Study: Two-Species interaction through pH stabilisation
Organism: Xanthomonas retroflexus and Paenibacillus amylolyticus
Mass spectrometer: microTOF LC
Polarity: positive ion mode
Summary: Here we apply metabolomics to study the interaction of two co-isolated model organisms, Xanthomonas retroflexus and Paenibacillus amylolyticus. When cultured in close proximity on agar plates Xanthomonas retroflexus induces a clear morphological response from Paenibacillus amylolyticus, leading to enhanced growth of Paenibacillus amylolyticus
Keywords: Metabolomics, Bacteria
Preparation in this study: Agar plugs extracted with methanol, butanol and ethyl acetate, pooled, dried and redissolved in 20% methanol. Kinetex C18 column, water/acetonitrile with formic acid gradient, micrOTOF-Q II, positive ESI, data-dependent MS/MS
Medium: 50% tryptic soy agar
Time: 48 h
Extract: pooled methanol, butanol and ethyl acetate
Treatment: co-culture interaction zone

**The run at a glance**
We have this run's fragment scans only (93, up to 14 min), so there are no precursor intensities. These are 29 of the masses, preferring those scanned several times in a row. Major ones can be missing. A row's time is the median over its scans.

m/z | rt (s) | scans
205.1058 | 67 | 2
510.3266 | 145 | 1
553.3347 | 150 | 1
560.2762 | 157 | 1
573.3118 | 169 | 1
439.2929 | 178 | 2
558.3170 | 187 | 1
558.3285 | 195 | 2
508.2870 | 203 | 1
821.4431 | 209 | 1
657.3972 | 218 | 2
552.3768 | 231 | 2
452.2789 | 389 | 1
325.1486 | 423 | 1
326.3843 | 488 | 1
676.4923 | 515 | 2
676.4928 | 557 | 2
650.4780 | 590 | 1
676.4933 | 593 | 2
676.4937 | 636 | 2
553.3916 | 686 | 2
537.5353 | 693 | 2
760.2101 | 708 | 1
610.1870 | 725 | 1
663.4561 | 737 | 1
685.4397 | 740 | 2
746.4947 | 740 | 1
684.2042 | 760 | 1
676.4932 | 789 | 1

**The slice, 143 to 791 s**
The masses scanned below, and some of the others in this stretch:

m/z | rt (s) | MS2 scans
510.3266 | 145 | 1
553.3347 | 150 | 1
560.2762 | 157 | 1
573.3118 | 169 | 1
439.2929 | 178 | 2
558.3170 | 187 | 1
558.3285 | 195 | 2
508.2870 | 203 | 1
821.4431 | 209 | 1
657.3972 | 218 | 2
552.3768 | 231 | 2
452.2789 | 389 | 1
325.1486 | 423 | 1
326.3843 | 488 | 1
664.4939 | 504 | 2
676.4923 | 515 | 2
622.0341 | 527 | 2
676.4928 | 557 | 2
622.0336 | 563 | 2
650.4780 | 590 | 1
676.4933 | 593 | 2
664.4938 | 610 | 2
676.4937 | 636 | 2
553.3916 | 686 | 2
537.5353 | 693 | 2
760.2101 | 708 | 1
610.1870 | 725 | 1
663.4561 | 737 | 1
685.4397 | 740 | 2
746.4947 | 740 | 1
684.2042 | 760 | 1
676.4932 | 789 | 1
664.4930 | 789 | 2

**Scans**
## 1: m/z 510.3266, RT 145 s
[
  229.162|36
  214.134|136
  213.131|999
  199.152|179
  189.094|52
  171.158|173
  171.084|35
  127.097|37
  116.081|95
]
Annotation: [M+H]+ of C25H43N5O6; a weak lead is CC(C)C(N)C(=O)NC(C(=O)NC(C(=O)N1CCCC1C(=O)N1CCCC1C(=O)O)C(C)C)C(C)C or something close to it. A better scan would help confirm this. (p = 0.66)

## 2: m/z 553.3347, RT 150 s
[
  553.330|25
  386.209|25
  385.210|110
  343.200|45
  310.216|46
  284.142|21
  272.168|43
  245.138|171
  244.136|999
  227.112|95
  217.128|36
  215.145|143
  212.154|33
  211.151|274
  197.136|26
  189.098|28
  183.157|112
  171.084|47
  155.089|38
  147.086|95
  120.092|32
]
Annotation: Fragments: 385.210 C17H29N4O6+, 272.168 C17H22NO2+, 244.136 C15H18NO2+, 215.145 C15H19O+. Tentative composition C26H45N6O7+. (p = 0.54).
Ranked candidates for C26H44N6O7 [M+H]+:
  CC(C)CC(N)C(=O)N1CCCC1C(=O)NC(C(=O)N1CCCC1C(=O)NC(CCC(N)=O)C(=O)O)C(C)C: 0.22
  other: 0.78

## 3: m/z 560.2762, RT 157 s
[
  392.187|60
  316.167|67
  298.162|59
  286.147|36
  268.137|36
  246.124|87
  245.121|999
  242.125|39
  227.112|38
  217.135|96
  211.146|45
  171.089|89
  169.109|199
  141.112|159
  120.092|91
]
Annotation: [M+H]+ of C27H37N5O8; a weak lead is CC(N)C(=O)N1CCCC1C(=O)NC(Cc1ccccc1)C(=O)N1CCCC1C(=O)NC(CCC(=O)O)C(=O)O or something close to it. A better scan would help confirm this. (p = 0.70)

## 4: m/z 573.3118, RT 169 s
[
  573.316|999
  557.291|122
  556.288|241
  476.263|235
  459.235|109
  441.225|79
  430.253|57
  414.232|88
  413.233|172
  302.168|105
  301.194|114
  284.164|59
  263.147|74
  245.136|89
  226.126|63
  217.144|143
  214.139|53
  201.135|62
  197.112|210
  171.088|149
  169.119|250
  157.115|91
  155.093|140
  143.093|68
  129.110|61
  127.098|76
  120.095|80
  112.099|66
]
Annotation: Losses from the precursor: NH3 to 556.288. Ion C27H41N8O6+, likely [M+H]+ of C27H40N8O6; structure open. A better scan would help confirm this. (p = 0.70)

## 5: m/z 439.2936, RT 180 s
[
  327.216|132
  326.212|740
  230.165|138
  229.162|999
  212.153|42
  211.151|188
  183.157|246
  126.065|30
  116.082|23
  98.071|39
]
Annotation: Ion C22H39N4O5+, likely [M+H]+ of C22H38N4O5; structure open. A better scan would help confirm this. (p = 0.74)

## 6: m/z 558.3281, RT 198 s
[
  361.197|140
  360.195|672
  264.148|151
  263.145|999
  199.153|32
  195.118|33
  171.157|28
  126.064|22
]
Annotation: Assigned product ions: 360.195 C19H26N3O4+, 263.145 C19H19O+. Likely CC(C)C(N)C(=O)NC(C(=O)N1CCCC1C(=O)N1CCCC1C(=O)NC(Cc1ccccc1)C(=O)O)C(C)C or a close isomer (C29H43N5O6, [M+H]+). (p = 0.77)

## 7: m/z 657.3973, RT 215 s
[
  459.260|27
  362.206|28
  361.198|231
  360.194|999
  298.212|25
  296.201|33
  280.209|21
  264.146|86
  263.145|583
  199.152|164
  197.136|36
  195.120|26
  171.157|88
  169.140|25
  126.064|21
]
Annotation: Likely CC(C)C(N)C(=O)NC(C(=O)NC(C(=O)N1CCCC1C(=O)N1CCCC1C(=O)NC(Cc1ccccc1)C(=O)O)C(C)C)C(C)C or a close isomer (C34H52N6O7, [M+H]+). (p = 0.76)

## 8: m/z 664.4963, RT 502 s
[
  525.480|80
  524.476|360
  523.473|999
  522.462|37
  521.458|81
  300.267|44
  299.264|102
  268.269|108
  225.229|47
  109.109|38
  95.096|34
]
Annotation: A weak lead: PE 30:0, C35H70NO8P, [M+H]+. A better scan would help confirm this. (p = 0.66)

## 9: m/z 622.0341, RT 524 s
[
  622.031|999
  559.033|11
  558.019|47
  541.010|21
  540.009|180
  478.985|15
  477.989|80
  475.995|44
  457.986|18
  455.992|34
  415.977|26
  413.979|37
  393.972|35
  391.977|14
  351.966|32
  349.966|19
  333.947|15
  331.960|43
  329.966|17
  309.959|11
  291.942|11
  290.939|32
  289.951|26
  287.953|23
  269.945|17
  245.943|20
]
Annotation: Likely inorganic or metal-containing ion. A better scan would help confirm this. (p = 0.66)

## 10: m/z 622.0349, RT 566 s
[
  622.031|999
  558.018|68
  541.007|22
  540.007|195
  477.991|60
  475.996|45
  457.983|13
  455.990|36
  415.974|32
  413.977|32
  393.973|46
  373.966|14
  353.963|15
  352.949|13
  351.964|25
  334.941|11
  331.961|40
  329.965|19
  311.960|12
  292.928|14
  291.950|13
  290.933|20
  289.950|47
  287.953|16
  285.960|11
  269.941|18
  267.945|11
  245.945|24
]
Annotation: Likely inorganic or metal-containing ion. A better scan would help confirm this. (p = 0.64)

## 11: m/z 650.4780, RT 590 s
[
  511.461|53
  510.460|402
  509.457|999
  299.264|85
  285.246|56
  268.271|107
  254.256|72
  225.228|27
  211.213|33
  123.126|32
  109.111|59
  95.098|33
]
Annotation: Losses from the precursor: C2H8NO4P to 509.457. The ion is C34H69NO8P+. (p = 0.93) Class: Glycerophospholipids. A better scan would help confirm this.

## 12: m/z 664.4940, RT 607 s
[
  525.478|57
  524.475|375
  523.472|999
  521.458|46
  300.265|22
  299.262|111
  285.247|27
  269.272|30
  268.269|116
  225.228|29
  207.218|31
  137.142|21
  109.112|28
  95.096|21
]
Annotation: Losses from the precursor: C2H8NO4P to 523.472. Tentative composition C35H71NO8P+. A better scan would help confirm this. (p = 0.69)

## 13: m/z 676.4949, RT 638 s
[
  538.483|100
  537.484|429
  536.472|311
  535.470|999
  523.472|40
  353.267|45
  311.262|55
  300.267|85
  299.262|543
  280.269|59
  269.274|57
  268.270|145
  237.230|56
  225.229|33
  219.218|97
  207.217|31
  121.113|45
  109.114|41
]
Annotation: Tentative composition C36H71NO8P+. A better scan would help confirm this. (p = 0.72)

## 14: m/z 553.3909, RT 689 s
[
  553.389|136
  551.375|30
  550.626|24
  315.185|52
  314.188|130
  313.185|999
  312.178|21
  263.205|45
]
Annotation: Tentative composition C30H58NaO5S+. (p = 0.71).
Ranked candidates for C30H58O5S [M+Na]+:
  Didodecyl 3,3'-sulphinylbispropionate, CCCCCCCCCCCCOC(=O)CC[S+]([O-])CCC(=O)OCCCCCCCCCCCC: 0.37
  other: 0.63

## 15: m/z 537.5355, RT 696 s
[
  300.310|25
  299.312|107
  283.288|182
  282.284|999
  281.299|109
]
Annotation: The ion is C34H69N2O2+. Much of the strong signal is not assigned to this ion.

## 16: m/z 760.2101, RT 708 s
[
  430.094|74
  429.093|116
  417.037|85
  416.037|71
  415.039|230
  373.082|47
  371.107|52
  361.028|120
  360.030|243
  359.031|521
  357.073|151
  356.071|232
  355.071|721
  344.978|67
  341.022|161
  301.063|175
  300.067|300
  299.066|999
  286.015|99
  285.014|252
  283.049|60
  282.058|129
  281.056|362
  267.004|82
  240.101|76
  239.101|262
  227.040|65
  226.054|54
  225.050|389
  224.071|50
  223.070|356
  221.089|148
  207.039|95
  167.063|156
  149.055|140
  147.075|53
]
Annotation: Likely siloxane background ion. A better scan would help confirm this. (p = 0.91)

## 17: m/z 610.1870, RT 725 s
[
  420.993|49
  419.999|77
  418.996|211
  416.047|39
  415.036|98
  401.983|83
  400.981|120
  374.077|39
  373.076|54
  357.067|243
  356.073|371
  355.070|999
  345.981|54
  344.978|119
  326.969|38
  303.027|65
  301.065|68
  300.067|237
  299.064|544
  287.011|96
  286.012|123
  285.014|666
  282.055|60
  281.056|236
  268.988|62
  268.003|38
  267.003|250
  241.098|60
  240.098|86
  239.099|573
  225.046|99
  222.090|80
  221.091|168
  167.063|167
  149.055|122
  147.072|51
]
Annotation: Likely siloxane background ion. A better scan would help confirm this. (p = 0.93)

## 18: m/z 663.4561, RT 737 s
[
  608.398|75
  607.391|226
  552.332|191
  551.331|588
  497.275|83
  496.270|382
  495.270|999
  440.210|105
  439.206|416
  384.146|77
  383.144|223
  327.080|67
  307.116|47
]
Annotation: Losses from the precursor: C4H8 to 607.391. Assigned ions: 607.391 C38H56O4P+, 551.331 C34H48O4P+, 495.270 C30H40O4P+, 439.206 C26H32O4P+, 383.144 C22H24O4P+, 307.116 C23H15O+. Likely Tris(2,4-di-tert-butylphenyl)phosphate, CC(C)(C)c1ccc(OP(=O)(Oc2ccc(C(C)(C)C)cc2C(C)(C)C)Oc2ccc(C(C)(C)C)cc2C(C)(C)C)c(C(C)(C)C)c1 (C42H63O4P, [M+H]+). (p = 0.84). Class: Organic phosphoric acids and derivatives.
Ranked candidates for C42H63O4P [M+H]+:
  Tris(2,4-di-tert-butylphenyl)phosphate, CC(C)(C)c1ccc(OP(=O)(Oc2ccc(C(C)(C)C)cc2C(C)(C)C)Oc2ccc(C(C)(C)C)cc2C(C)(C)C)c(C(C)(C)C)c1: 0.84
  other: 0.16

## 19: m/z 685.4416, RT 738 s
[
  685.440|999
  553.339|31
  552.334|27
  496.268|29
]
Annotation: Appears at about the same time as scan 18, and together they fit one molecule, C42H63O4P, as [M+H]+ there and [M+Na]+ here. Tentatively Tris(2,4-di-tert-butylphenyl)phosphate, CC(C)(C)c1ccc(OP(=O)(Oc2ccc(C(C)(C)C)cc2C(C)(C)C)Oc2ccc(C(C)(C)C)cc2C(C)(C)C)c(C(C)(C)C)c1 (C42H63O4P, [M+Na]+). Another ion of the same compound would help confirm this. (p = 0.70)

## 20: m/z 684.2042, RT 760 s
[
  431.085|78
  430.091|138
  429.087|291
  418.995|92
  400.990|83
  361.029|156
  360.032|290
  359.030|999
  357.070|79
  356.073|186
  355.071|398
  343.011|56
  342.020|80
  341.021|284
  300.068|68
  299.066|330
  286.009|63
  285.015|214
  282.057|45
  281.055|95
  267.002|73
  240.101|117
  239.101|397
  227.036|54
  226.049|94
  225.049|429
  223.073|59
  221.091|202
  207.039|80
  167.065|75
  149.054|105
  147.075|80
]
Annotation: Likely siloxane background ion. (p = 0.95)

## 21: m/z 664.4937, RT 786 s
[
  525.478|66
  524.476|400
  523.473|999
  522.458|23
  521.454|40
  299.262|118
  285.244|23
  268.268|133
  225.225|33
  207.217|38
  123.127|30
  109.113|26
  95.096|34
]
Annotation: Losses from the precursor: C2H8NO4P to 523.473. Tentative composition C35H71NO8P+. A better scan would help confirm this. (p = 0.75)

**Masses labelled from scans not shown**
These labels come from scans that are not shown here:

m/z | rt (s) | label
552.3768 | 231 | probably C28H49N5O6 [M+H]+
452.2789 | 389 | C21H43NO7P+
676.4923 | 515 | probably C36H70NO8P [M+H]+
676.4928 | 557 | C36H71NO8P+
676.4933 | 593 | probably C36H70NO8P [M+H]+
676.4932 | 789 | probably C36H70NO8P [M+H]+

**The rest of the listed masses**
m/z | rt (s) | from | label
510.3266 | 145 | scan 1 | tentatively CC(C)C(N)C(=O)NC(C(=O)NC(C(=O)N1CCCC1C(=O)N1CCCC1C(=O)O)C(C)C)C(C)C or an isomer, C25H43N5O6 [M+H]+
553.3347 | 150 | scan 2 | tentatively C26H45N6O7+
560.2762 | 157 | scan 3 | tentatively CC(N)C(=O)N1CCCC1C(=O)NC(Cc1ccccc1)C(=O)N1CCCC1C(=O)NC(CCC(=O)O)C(=O)O or an isomer, C27H37N5O8 [M+H]+
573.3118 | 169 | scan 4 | probably C27H40N8O6 [M+H]+
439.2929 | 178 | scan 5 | probably C22H38N4O5 [M+H]+
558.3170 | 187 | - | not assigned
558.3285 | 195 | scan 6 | likely CC(C)C(N)C(=O)NC(C(=O)N1CCCC1C(=O)N1CCCC1C(=O)NC(Cc1ccccc1)C(=O)O)C(C)C or an isomer, C29H43N5O6 [M+H]+
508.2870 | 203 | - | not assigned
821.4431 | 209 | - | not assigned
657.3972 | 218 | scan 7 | likely CC(C)C(N)C(=O)NC(C(=O)NC(C(=O)N1CCCC1C(=O)N1CCCC1C(=O)NC(Cc1ccccc1)C(=O)O)C(C)C)C(C)C or an isomer, C34H52N6O7 [M+H]+
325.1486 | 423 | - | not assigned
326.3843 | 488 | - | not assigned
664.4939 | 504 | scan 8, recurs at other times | tentatively PE 30:0, C35H70NO8P [M+H]+ (perhaps background, or a peak's tail)
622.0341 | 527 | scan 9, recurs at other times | probably an inorganic or metal-containing ion (perhaps background, or a peak's tail)
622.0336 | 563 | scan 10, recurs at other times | probably an inorganic or metal-containing ion (perhaps background, or a peak's tail)
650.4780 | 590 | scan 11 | probably C34H69NO8P+
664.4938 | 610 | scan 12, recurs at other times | tentatively C35H71NO8P+ (perhaps background, or a peak's tail)
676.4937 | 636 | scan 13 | tentatively C36H71NO8P+
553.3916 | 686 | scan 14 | tentatively C30H58NaO5S+
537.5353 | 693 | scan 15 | probably C34H69N2O2+ (the spectrum may be mixed)
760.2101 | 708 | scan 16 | probably a siloxane background ion
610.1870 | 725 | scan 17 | probably a siloxane background ion
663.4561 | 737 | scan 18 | likely Tris(2,4-di-tert-butylphenyl)phosphate, C42H63O4P [M+H]+, usually a lab contaminant
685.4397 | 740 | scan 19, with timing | probably [M+Na]+ of the molecule that gives 663.4561 (likely Tris(2,4-di-tert-butylphenyl)phosphate), usually a lab contaminant
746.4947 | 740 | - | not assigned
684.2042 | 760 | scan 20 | probably a siloxane background ion
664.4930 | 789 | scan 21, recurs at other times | tentatively C35H71NO8P+ (perhaps background, or a peak's tail)

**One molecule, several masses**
- At 737 s, 2 masses probably come from one molecule, likely Tris(2,4-di-tert-butylphenyl)phosphate (C42H63O4P), usually a lab contaminant: 663.4561 [M+H]+ and 685.4397 [M+Na]+.